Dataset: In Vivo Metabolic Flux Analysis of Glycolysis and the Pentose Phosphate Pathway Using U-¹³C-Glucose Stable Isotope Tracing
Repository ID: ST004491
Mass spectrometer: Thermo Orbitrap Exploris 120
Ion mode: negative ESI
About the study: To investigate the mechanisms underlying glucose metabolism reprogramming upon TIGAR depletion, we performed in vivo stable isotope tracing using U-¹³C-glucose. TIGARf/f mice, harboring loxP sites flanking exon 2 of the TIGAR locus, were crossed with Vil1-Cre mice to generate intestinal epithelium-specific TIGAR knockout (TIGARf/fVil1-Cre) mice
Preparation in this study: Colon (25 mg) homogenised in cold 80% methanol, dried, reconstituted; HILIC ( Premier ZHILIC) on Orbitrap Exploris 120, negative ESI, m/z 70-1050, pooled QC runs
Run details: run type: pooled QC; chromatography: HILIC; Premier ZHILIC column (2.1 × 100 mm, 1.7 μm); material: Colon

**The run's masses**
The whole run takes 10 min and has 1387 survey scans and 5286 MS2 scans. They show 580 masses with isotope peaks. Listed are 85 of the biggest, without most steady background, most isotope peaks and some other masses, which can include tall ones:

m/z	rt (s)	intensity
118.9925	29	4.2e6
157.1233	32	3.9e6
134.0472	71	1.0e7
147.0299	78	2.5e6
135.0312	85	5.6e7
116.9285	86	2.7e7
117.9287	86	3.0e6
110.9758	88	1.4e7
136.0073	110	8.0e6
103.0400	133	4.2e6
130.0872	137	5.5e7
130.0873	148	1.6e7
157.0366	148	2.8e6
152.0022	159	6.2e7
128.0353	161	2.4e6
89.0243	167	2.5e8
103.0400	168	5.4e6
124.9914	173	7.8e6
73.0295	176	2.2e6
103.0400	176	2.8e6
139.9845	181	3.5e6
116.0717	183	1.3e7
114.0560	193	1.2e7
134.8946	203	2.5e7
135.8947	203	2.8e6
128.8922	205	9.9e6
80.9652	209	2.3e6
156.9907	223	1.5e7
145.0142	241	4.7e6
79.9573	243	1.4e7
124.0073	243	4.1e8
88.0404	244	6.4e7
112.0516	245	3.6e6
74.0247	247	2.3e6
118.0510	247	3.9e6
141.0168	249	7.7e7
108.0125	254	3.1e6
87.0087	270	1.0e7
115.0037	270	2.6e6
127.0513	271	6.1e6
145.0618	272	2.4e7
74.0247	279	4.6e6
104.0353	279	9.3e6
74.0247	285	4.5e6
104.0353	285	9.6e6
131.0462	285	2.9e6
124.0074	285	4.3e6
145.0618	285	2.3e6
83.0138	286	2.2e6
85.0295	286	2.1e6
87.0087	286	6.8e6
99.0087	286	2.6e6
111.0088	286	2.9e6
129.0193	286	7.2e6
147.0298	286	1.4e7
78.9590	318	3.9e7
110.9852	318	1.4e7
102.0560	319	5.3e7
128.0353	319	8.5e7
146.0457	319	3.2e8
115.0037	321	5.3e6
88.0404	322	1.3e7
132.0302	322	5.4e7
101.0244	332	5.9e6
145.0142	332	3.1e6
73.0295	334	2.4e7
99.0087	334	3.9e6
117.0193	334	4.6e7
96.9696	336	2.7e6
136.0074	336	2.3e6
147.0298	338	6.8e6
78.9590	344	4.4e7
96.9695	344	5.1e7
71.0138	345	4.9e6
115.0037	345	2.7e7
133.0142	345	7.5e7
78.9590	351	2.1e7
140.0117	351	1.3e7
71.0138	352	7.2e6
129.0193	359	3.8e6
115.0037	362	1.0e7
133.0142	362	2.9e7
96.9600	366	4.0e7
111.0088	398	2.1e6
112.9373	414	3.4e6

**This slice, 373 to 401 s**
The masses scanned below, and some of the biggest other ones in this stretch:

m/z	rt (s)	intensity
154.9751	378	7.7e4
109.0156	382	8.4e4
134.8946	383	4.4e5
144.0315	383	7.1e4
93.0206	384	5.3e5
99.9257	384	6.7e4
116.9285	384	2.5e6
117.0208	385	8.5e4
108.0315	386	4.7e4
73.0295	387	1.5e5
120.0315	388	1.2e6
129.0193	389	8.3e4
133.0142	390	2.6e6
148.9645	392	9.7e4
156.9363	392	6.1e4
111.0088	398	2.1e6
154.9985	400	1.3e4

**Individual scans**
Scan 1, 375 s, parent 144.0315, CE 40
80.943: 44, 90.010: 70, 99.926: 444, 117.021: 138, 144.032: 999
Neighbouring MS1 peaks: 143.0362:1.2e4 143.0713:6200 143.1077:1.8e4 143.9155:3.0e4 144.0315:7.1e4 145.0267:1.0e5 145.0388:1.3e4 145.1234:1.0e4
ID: Tentative composition C6H2N5-.

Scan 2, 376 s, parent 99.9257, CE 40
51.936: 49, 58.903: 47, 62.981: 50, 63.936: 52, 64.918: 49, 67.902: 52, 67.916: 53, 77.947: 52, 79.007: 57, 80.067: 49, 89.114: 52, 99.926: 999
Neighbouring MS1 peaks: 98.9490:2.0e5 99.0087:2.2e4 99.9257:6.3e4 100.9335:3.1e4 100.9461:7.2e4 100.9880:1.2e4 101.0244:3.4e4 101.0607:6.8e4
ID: Likely inorganic or metal-containing ion. (p = 0.65)

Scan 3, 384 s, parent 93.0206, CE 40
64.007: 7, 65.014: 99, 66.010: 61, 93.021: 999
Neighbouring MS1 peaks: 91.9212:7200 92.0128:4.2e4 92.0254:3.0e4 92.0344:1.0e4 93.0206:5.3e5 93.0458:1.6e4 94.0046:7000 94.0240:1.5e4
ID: Ion C3HN4-, likely [M-H]- of C3H2N4; structure open.

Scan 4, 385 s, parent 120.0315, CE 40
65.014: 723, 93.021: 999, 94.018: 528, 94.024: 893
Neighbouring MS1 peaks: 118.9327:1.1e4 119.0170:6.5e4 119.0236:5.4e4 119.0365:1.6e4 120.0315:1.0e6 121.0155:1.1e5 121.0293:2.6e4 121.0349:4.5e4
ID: Composition C4H2N5-; not identified further. (p = 0.96).
Assigned peaks: 65.014 C3HN2- (loss of CHN3)

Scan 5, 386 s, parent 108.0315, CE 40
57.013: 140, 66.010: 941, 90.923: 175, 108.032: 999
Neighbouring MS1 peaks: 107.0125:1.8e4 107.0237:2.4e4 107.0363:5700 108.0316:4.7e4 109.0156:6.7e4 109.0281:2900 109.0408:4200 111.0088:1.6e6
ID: Ion C3H2N5-, likely [M-H]- of C3H3N5; structure open. (p = 0.90)

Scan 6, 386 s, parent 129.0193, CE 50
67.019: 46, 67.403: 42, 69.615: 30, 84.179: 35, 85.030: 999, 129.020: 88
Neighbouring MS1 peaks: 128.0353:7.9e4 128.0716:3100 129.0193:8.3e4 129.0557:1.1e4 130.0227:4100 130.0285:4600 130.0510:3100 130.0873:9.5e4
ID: Composition C5H5O4-; not identified further. (p = 1.00).
Assigned peaks: 67.019 C4H3O- (loss of CH2O3); 85.030 C4H5O2- (loss of CO2); 129.020 C5H5O4- precursor

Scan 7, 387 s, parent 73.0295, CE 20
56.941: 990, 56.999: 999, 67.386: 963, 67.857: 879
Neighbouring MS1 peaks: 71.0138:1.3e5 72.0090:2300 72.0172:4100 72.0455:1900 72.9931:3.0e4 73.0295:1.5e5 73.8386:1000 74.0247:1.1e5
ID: Composition C3H5O2-; not identified further. Possibly formed in the source. Much of the strong signal is not assigned to this ion.

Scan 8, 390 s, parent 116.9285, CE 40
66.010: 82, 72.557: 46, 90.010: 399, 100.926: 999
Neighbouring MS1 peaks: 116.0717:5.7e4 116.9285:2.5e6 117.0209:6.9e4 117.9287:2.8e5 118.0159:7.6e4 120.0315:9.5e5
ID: Likely inorganic or metal-containing ion. This scan alone may not settle the call. (p = 0.78)

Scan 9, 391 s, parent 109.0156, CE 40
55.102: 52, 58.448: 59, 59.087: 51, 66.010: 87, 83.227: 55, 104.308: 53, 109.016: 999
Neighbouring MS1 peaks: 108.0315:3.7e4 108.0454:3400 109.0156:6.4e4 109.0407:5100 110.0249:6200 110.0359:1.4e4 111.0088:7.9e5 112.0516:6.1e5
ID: Tentative composition C3HN4O-. This scan alone may not settle the call.

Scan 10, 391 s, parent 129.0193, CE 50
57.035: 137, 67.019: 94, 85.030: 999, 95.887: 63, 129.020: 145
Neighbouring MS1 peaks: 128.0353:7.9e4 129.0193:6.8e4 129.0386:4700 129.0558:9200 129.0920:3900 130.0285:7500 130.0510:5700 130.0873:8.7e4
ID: Composition C5H5O4-; not identified further. (p = 1.00).
Assigned peaks: 57.035 C3H5O- (loss of C2O3); 67.019 C4H3O- (loss of CH2O3); 85.030 C4H5O2- (loss of CO2); 129.020 C5H5O4- precursor

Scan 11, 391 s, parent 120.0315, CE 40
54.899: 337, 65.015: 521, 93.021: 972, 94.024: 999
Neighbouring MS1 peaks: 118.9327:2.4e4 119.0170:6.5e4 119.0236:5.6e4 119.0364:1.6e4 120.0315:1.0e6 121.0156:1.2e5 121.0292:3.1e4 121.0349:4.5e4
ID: Ion C4H2N5-, likely [M-H]- of C4H3N5; structure open. (p = 0.88).
Assigned peaks: 65.015 C3HN2- (loss of CHN3)

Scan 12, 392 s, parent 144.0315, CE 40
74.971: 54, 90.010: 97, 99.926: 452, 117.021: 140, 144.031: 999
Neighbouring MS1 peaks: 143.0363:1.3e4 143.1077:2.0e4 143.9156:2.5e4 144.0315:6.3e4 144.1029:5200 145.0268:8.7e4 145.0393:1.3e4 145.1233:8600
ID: Tentative composition C6H2N5-.

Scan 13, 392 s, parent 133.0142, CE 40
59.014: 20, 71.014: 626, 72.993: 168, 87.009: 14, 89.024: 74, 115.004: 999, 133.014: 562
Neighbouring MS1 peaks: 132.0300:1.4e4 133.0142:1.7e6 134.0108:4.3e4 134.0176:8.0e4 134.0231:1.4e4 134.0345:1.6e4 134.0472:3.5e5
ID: Composition C4H5O5-; not identified further. (p = 1.00).
Assigned peaks: 71.014 C3H3O2- (loss of CH2O3); 72.993 C2HO3- (loss of C2H4O2); 89.024 C3H5O3- (loss of CO2); 115.004 C4H3O4- (loss of H2O); 133.014 C4H5O5- precursor

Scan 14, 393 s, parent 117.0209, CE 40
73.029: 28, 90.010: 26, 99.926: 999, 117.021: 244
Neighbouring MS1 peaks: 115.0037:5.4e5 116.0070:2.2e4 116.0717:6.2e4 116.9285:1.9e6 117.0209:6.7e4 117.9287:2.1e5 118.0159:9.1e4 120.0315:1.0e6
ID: Composition C5HN4-; not identified further. Possibly formed in the source. The spectrum may be mixed.

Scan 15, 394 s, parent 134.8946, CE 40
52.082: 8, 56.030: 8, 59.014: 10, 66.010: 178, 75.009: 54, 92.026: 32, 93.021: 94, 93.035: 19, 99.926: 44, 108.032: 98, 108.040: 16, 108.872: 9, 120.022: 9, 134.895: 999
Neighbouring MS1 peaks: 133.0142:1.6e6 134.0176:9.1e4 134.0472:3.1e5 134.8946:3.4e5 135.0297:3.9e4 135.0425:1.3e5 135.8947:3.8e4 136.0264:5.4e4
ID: No annotation.

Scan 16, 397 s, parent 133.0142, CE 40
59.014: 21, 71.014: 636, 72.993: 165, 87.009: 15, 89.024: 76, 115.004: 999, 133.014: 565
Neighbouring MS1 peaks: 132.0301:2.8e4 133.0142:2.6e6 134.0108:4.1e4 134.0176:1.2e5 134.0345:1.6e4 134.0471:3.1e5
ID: Composition C4H5O5-; not identified further. (p = 1.00).
Assigned peaks: 71.014 C3H3O2- (loss of CH2O3); 72.993 C2HO3- (loss of C2H4O2); 89.024 C3H5O3- (loss of CO2); 115.004 C4H3O4- (loss of H2O); 133.014 C4H5O5- precursor

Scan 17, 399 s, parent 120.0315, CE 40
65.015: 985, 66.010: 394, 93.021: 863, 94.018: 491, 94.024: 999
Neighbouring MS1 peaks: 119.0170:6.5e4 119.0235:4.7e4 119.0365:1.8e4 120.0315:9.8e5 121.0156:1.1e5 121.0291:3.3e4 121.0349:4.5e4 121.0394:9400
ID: Composition C4H2N5-; not identified further. (p = 0.96).
Assigned peaks: 65.015 C3HN2- (loss of CHN3)

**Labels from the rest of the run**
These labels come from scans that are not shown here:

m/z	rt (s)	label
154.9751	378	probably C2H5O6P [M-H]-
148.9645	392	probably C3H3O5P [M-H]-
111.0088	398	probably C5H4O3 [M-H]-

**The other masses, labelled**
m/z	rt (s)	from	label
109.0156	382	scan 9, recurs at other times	tentatively C3HN4O- (perhaps background, or a peak's tail)
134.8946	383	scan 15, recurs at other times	unknown (perhaps background, or a peak's tail)
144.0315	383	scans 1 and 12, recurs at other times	tentatively C6H2N5- (perhaps background, or a peak's tail)
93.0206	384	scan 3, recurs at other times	probably C3H2N4 [M-H]- (perhaps background, or a peak's tail)
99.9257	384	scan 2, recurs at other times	probably an inorganic or metal-containing ion (perhaps background, or a peak's tail)
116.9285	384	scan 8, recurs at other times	probably an inorganic or metal-containing ion (perhaps background, or a peak's tail)
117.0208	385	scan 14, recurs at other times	probably C5HN4- (the spectrum may be mixed) (perhaps background, or a peak's tail)
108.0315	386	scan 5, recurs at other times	probably C3H3N5 [M-H]- (perhaps background, or a peak's tail)
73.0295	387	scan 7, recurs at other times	probably C3H5O2- (the spectrum may be mixed) (perhaps background, or a peak's tail)
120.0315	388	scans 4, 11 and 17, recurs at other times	probably C4H3N5 [M-H]- (perhaps background, or a peak's tail)
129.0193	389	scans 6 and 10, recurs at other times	C5H5O4- (perhaps background, or a peak's tail)
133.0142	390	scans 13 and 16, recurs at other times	C4H5O5- (perhaps background, or a peak's tail)
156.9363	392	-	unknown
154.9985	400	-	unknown